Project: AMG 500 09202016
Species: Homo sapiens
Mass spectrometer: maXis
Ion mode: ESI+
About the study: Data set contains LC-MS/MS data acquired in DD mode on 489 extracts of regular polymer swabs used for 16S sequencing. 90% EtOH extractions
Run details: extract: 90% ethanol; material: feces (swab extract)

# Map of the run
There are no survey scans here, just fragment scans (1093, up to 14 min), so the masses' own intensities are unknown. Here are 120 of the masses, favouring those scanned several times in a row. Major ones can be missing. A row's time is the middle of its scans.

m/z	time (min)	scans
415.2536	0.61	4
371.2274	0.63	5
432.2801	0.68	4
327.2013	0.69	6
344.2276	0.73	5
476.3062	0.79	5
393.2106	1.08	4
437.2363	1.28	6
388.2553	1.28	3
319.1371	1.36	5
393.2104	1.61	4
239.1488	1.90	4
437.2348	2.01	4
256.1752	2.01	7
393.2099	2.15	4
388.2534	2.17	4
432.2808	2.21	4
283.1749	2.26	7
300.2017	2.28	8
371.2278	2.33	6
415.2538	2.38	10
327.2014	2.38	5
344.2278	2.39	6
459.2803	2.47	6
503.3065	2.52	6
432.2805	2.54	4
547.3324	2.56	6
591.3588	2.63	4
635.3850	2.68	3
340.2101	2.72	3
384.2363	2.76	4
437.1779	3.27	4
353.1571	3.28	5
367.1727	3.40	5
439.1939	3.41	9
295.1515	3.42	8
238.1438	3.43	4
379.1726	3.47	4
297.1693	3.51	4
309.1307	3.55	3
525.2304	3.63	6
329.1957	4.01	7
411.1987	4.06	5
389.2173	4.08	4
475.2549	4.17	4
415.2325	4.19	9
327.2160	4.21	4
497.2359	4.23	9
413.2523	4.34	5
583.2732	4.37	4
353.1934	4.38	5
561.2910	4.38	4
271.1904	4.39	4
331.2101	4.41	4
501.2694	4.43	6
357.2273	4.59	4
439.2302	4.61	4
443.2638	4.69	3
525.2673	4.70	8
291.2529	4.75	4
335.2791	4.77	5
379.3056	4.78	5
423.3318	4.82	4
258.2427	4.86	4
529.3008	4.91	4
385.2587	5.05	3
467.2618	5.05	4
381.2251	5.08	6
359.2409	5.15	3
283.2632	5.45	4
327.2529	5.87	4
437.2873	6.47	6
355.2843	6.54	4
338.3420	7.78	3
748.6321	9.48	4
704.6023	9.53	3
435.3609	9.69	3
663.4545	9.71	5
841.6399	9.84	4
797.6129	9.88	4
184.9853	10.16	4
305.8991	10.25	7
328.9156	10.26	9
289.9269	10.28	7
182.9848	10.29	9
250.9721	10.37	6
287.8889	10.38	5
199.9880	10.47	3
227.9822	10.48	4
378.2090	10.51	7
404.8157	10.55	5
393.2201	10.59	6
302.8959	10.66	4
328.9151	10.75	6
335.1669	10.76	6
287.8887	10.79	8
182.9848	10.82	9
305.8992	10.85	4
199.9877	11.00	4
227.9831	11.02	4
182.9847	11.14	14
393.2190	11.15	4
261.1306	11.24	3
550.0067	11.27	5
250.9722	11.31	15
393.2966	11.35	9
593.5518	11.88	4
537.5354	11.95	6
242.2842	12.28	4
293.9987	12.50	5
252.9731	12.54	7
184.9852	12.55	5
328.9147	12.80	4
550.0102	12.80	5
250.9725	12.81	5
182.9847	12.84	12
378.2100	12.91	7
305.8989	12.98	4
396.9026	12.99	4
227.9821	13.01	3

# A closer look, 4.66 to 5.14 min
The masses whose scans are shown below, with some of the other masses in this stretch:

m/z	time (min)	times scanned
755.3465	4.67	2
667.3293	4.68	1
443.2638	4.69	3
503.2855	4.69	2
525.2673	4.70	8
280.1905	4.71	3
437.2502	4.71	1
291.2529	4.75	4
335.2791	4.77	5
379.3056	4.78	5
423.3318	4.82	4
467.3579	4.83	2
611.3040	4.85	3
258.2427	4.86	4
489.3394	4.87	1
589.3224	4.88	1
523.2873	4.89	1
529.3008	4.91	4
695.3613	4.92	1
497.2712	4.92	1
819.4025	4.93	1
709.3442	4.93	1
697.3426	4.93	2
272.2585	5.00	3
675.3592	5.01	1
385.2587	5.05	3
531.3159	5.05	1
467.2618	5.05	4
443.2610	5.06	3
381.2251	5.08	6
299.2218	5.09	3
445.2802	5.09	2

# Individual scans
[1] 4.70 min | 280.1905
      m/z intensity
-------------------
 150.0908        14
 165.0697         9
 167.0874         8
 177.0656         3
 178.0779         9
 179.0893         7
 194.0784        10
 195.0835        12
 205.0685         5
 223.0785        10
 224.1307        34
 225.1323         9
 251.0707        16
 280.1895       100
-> Likely formula C16H25NO3 ([M+H]+, ion C16H26NO3+).

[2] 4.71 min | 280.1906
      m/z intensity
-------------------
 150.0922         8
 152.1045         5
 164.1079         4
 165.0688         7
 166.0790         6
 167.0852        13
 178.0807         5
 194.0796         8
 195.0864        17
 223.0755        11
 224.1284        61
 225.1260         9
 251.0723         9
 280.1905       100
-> Likely formula C16H25NO3 ([M+H]+, ion C16H26NO3+). Confidence 0.90.
Assigned peaks: m/z 167.0852 C13H11+ | m/z 194.0796 C10H12NO3+ (C6H14 lost) | m/z 224.1284 C12H18NO3+ (C4H8 lost) | m/z 280.1905 C16H26NO3+ precursor

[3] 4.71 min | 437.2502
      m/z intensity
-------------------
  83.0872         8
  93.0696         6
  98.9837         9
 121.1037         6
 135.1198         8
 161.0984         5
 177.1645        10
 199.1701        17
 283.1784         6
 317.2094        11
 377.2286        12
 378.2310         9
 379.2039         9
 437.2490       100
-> Best ion formula, uncertain: C22H38NaO7+.

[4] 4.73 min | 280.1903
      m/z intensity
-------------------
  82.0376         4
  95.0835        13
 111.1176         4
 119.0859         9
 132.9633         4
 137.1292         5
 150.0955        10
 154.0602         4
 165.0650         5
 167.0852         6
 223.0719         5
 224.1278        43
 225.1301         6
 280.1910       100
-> Likely formula C16H25NO3 ([M+H]+, ion C16H26NO3+). Confidence 0.97.
Possible structures for C16H25NO3 [M+H]+ (probability): Axomadol, COc1cccc(C2(O)CC(O)CCC2CN(C)C)c1: 0.31 | something else: 0.69
Assigned peaks: m/z 111.1176 C8H15+ | m/z 119.0859 C9H11+ | m/z 167.0852 C13H11+ | m/z 224.1278 C12H18NO3+ (C4H8 lost) | m/z 280.1910 C16H26NO3+ precursor

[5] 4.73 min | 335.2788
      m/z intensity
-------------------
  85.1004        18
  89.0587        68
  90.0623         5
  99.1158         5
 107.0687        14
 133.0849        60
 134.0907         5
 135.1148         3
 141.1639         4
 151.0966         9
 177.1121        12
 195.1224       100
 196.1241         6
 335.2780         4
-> Tentatively 2-[2-[2-(2-decoxyethoxy)ethoxy]ethoxy]ethanol, CCCCCCCCCCOCCOCCOCCOCCO or a related isomer (C18H38O5, [M+H]+). Confidence 0.56. Class: Organooxygen compounds.
Assigned peaks: m/z 85.1004 C6H13+ | m/z 99.1158 C7H15+ | m/z 141.1639 C10H21+ | m/z 151.0966 C6H15O4+ | m/z 195.1224 C8H19O5+ | m/z 335.2780 C18H39O5+ precursor

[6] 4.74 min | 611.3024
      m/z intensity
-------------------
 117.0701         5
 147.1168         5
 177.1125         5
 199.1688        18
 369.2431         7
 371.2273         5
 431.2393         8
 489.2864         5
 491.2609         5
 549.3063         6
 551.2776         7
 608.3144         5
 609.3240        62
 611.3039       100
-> Best ion formula, uncertain: C29H48NaO12+. This scan alone may not settle the call.

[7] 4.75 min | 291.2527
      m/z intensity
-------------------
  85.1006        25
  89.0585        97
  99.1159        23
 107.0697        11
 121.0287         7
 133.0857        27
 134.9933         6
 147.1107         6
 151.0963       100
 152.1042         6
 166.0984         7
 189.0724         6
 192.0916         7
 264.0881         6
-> Likely formula C16H34O4 ([M+H]+, ion C16H35O4+). Confidence 0.95. Class: Organooxygen compounds.
Assigned peaks: m/z 85.1006 C6H13+ | m/z 99.1159 C7H15+ | m/z 107.0697 C4H11O3+ | m/z 151.0963 C6H15O4+

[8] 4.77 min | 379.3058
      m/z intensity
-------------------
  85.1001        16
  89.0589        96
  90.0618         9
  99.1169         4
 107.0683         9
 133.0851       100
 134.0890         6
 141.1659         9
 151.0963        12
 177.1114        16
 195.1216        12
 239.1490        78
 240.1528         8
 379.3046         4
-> Level 3: related to the [M+H]+ ion of Laureth-5, CCCCCCCCCCCCOCCOCCOCCOCCOCCO, with -C2H4 (-28.0313 Da). Likely C20H42O6, observed as [M+H]+. Likely change: C2H4 fewer (chain two carbons shorter). Treat the relationship as a lead only.
Assigned peaks: m/z 85.1001 C6H13+ | m/z 89.0589 C4H9O2+ | m/z 99.1169 C7H15+ | m/z 133.0851 C6H13O3+ | m/z 151.0963 C6H15O4+ | m/z 177.1114 C8H17O4+ | m/z 195.1216 C8H19O5+ | m/z 239.1490 C10H23O6+ | m/z 379.3046 C20H43O6+ precursor

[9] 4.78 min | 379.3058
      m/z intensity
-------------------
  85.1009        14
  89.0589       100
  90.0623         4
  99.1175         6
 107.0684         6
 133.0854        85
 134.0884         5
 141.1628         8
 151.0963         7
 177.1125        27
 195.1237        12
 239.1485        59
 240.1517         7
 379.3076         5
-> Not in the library, but it fragments like Laureth-5 (CCCCCCCCCCCCOCCOCCOCCOCCOCCO) offset by -28.0313 = -C2H4. Ion C20H43O6+, neutral C20H42O6. Probably C2H4 fewer (chain two carbons shorter); the site is not known. The scaffold is a hypothesis.
Assigned peaks: m/z 85.1009 C6H13+ | m/z 89.0589 C4H9O2+ | m/z 99.1175 C7H15+ | m/z 133.0854 C6H13O3+ | m/z 141.1628 C10H21+ | m/z 151.0963 C6H15O4+ | m/z 177.1125 C8H17O4+ | m/z 195.1237 C8H19O5+ | m/z 239.1485 C10H23O6+ | m/z 379.3076 C20H43O6+ precursor

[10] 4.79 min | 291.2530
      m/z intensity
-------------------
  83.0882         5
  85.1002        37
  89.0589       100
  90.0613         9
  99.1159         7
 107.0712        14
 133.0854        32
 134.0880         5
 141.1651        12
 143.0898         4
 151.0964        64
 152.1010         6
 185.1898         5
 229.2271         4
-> Likely formula C16H34O4 ([M+H]+, ion C16H35O4+). Confidence 0.97. Class: Organooxygen compounds.
Assigned peaks: m/z 85.1002 C6H13+ | m/z 99.1159 C7H15+ | m/z 107.0712 C4H11O3+ | m/z 151.0964 C6H15O4+ | m/z 185.1898 C12H25O+

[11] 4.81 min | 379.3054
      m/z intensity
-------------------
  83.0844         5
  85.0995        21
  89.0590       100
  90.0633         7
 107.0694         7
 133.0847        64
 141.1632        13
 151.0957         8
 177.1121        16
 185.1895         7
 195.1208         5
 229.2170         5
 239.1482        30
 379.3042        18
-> Level 3: related to the [M+H]+ ion of Laureth-5, CCCCCCCCCCCCOCCOCCOCCOCCOCCO, with -C2H4 (-28.0313 Da). That gives C20H42O6 ([M+H]+). Likely change: C2H4 fewer (chain two carbons shorter). The formula is firmer than the structure.
Assigned peaks: m/z 83.0844 C6H11+ | m/z 89.0590 C4H9O2+ | m/z 133.0847 C6H13O3+ | m/z 141.1632 C10H21+ | m/z 151.0957 C6H15O4+ | m/z 177.1121 C8H17O4+ | m/z 239.1482 C10H23O6+ | m/z 379.3042 C20H43O6+ precursor

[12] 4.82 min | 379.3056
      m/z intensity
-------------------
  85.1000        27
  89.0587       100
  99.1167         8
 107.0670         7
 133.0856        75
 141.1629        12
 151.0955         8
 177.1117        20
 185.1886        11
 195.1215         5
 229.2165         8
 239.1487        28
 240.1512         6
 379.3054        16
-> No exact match. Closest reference: Laureth-5, CCCCCCCCCCCCOCCOCCOCCOCCOCCO ([M+H]+ 407.3367), shifted by -28.0313 (-C2H4). So [M+H]+ of C20H42O6. Probably C2H4 fewer (chain two carbons shorter); the site is not known. The scaffold is a hypothesis.
Assigned peaks: m/z 85.1000 C6H13+ | m/z 89.0587 C4H9O2+ | m/z 99.1167 C7H15+ | m/z 133.0856 C6H13O3+ | m/z 141.1629 C10H21+ | m/z 151.0955 C6H15O4+ | m/z 177.1117 C8H17O4+ | m/z 195.1215 C8H19O5+ | m/z 239.1487 C10H23O6+ | m/z 379.3054 C20H43O6+ precursor

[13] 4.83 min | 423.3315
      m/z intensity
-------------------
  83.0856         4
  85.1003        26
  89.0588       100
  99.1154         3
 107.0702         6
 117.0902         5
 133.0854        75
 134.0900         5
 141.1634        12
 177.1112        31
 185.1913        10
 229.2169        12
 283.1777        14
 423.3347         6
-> Tentatively CCCCCCCCCCOCCOCCOCCOCCOCCOCCO or a related isomer (C22H46O7, [M+H]+). Confidence 0.62. Class: Organooxygen compounds.
Assigned peaks: m/z 83.0856 C6H11+ | m/z 85.1003 C6H13+ | m/z 89.0588 C4H9O2+ | m/z 107.0702 C4H11O3+ | m/z 117.0902 C6H13O2+ | m/z 133.0854 C6H13O3+ | m/z 141.1634 C10H21+ | m/z 177.1112 C8H17O4+ | m/z 229.2169 C14H29O2+ | m/z 423.3347 C22H47O7+ precursor

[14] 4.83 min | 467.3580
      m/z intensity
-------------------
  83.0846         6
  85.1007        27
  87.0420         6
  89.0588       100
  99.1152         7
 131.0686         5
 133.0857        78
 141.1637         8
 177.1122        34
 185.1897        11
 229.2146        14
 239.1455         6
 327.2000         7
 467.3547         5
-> Likely formula C24H50O8 ([M+H]+, ion C24H51O8+). Confidence 0.98.
Possible structures for C24H50O8 [M+H]+ (probability): CCCCCCCCCCOCCOCCOCCOCCOCCOCCOCCO: 0.47 | something else: 0.53
Assigned peaks: m/z 83.0846 C6H11+ | m/z 85.1007 C6H13+ | m/z 89.0588 C4H9O2+ | m/z 133.0857 C6H13O3+ | m/z 141.1637 C10H21+ | m/z 177.1122 C8H17O4+ | m/z 185.1897 C12H25O+ | m/z 229.2146 C14H29O2+ | m/z 327.2000 C14H31O8+ | m/z 467.3547 C24H51O8+ precursor

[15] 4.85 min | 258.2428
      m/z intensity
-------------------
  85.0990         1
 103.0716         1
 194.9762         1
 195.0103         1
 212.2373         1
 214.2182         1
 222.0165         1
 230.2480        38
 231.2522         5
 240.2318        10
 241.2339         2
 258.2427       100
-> Likely formula C15H31NO2 ([M+H]+, ion C15H32NO2+). Confidence 0.95.
Assigned peaks: m/z 230.2480 C14H32NO+ (CO lost) | m/z 240.2318 C15H30NO+ (H2O lost) | m/z 258.2427 C15H32NO2+ precursor

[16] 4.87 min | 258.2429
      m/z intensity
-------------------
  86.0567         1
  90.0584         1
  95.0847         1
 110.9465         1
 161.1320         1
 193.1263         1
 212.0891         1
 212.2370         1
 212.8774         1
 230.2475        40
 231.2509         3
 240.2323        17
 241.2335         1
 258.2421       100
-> Likely formula C15H31NO2 ([M+H]+, ion C15H32NO2+). Confidence 0.95.
Assigned peaks: m/z 230.2475 C14H32NO+ (CO lost) | m/z 240.2323 C15H30NO+ (H2O lost) | m/z 258.2421 C15H32NO2+ precursor

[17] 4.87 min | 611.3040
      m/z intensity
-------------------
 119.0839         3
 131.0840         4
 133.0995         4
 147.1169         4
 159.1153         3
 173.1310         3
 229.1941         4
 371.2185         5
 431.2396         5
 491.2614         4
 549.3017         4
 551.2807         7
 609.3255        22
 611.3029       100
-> Best ion formula, uncertain: C29H48NaO12+. Another ion of the same compound would help confirm this. Confidence 0.63.
Assigned peaks: m/z 147.1169 C11H15+ | m/z 229.1941 C17H25+ | m/z 371.2185 C21H32NaO4+ | m/z 431.2396 C23H36NaO6+ | m/z 549.3017 C28H46NaO9+ (CH2O3 lost) | m/z 551.2807 C27H44NaO10+ (C2H4O2 lost) | m/z 611.3029 C29H48NaO12+ precursor

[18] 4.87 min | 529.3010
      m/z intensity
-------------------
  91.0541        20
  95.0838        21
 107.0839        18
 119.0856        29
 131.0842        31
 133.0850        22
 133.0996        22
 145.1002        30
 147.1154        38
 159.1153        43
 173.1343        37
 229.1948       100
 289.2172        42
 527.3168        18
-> Best ion formula, uncertain: C28H41N4O6+. This spectrum alone may not be enough to confirm it. Confidence 0.60.
Assigned peaks: m/z 91.0541 C7H7+ | m/z 119.0856 C9H11+ | m/z 145.1002 C11H13+ | m/z 229.1948 C17H25+ | m/z 289.2172 C19H29O2+

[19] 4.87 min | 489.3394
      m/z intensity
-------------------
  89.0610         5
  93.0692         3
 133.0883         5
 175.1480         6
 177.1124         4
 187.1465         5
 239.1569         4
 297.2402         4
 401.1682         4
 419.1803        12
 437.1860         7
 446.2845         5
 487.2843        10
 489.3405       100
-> Appears at about the same time as scan 14, and the two masses fit one molecule, C24H50O8, as [M+H]+ there and [M+Na]+ here. Going by this scan only: By mass alone: 93.0692 C7H9+. Formula: undetermined. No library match.

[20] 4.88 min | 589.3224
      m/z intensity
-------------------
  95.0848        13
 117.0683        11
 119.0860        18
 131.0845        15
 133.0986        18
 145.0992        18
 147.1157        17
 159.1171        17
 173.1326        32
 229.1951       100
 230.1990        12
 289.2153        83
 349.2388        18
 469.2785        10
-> By mass alone: 173.1326 C13H17+, 159.1171 C12H15+, 119.0860 C9H11+, 95.0848 C7H11+. Formula: undetermined. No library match.

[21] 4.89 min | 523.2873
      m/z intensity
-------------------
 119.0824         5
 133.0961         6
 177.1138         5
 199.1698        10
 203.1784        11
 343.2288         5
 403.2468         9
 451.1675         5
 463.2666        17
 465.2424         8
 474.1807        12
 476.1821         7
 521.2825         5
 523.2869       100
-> Best ion formula, uncertain: C26H44NaO9+. Confidence 0.63.
Assigned peaks: m/z 199.1698 C12H23O2+ | m/z 203.1784 C15H23+ | m/z 463.2666 C24H40NaO7+ (C2H4O2 lost) | m/z 465.2424 C23H38NaO8+ (C3H6O lost)

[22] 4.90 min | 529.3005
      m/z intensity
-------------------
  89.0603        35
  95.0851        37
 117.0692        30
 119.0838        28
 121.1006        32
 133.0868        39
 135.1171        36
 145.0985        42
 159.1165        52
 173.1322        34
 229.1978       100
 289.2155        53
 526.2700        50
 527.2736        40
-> By mass alone: 173.1322 C13H17+, 159.1165 C12H15+, 135.1171 C10H15+, 121.1006 C9H13+, 117.0692 C9H9+, 95.0851 C7H11+, 89.0603 C4H9O2+. Commonly read as 89.0603 (polyethylene glycol unit), though other structures fit. Formula: undetermined. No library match.

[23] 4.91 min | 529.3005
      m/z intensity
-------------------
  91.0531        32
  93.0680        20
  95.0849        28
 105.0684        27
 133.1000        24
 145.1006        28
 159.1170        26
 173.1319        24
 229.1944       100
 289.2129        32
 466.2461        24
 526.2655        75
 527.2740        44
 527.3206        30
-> By mass alone: 173.1319 C13H17+, 159.1170 C12H15+, 145.1006 C11H13+, 95.0849 C7H11+. Formula: undetermined. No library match.

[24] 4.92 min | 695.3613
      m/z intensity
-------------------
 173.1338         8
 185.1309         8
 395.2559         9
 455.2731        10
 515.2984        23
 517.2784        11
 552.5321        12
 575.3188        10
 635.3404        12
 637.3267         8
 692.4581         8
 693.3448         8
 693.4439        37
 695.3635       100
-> Neutral losses: C2H4O2 to 635.3404, C6H12O6 to 515.2984. Formula: undetermined. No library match.

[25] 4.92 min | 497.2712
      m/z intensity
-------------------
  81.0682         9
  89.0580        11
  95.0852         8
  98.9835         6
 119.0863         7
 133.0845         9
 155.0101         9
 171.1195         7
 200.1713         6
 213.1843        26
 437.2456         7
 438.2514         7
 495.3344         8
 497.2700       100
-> By mass alone: 119.0863 C9H11+, 95.0852 C7H11+. Formula: undetermined. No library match.

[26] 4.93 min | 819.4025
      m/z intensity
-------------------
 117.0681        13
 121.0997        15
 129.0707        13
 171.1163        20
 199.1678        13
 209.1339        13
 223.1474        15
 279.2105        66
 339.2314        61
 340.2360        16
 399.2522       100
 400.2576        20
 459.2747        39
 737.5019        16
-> By mass alone: 171.1163 C13H15+, 129.0707 C10H9+. Formula: undetermined. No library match.

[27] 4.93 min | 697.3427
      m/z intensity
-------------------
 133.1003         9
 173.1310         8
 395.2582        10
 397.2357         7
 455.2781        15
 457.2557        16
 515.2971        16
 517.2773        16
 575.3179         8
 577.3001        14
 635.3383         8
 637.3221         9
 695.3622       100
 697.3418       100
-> Neutral losses: C6H12O6 to 517.2773. By mass alone: 133.1003 C10H13+. Formula: undetermined. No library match.

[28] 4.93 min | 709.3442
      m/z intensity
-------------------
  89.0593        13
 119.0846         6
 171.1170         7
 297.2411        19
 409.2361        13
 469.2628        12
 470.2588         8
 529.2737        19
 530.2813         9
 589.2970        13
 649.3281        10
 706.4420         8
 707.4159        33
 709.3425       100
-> By mass alone: 171.1170 C13H15+, 119.0846 C9H11+, 89.0593 C4H9O2+. Commonly read as 89.0593 (polyethylene glycol unit), though other structures fit. Formula: undetermined. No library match.

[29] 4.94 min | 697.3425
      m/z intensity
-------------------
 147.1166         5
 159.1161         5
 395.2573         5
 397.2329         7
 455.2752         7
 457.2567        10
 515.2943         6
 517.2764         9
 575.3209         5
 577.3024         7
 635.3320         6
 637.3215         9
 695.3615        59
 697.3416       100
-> Neutral losses: C2H4O2 to 637.3215, C6H12O6 to 517.2764. By mass alone: 159.1161 C12H15+, 147.1166 C11H15+. Formula: undetermined. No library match.

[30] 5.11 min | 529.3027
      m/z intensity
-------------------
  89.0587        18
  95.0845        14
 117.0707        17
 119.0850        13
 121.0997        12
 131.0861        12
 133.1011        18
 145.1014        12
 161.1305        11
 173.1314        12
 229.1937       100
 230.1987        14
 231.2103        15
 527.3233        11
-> By mass alone: 145.1014 C11H13+, 133.1011 C10H13+, 131.0861 C10H11+, 119.0850 C9H11+, 117.0707 C9H9+, 89.0587 C4H9O2+. Commonly read as 89.0587 (polyethylene glycol unit), though other structures fit. Formula: undetermined. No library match.

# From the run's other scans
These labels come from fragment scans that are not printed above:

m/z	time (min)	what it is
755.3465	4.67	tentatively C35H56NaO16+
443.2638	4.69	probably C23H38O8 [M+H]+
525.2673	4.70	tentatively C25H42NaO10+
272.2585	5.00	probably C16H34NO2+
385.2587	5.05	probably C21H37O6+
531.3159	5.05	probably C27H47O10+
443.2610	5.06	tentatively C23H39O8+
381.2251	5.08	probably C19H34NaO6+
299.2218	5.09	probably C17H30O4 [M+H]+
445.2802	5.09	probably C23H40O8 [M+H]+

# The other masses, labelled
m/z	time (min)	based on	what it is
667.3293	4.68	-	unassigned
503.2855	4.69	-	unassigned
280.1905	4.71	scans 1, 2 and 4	probably C16H25NO3 [M+H]+
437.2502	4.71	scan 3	tentatively C22H38NaO7+
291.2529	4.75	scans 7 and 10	probably C16H34O4 [M+H]+, in a PEG-type series, so probably a contaminant
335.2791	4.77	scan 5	tentatively 2-[2-[2-(2-decoxyethoxy)ethoxy]ethoxy]ethanol or an isomer, C18H38O5 [M+H]+, usually a lab contaminant
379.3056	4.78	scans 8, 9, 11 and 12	probably C20H42O6 [M+H]+, in a PEG-type series, so probably a contaminant
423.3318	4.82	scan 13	tentatively CCCCCCCCCCOCCOCCOCCOCCOCCOCCO or an isomer, C22H46O7 [M+H]+, usually a lab contaminant
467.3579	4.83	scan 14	probably C24H50O8 [M+H]+, in a PEG-type series, so probably a contaminant
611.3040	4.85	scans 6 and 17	tentatively C29H48NaO12+
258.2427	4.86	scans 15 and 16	probably C15H31NO2 [M+H]+
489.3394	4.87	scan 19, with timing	probably [M+Na]+ of the molecule that gives 467.3579 (C24H50O8), in a PEG-type series, so probably a contaminant
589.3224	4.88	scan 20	unassigned
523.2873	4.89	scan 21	tentatively C26H44NaO9+
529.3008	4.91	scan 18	tentatively C28H41N4O6+
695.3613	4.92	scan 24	unassigned
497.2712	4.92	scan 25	unassigned
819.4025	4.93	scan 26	unassigned
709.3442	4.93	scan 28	unassigned
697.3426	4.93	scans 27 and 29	unassigned
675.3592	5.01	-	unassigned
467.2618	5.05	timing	probably [M+Na]+ of the molecule that gives 445.2802 (C23H40O8)

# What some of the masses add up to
- At 4.83 min, 2 masses probably come from one molecule, C24H50O8, in a PEG-type series, so probably a contaminant: 467.3579 [M+H]+ and 489.3394 [M+Na]+.
- At 5.09 min, 2 masses probably come from one molecule, C23H40O8: 445.2802 [M+H]+ and 467.2618 [M+Na]+.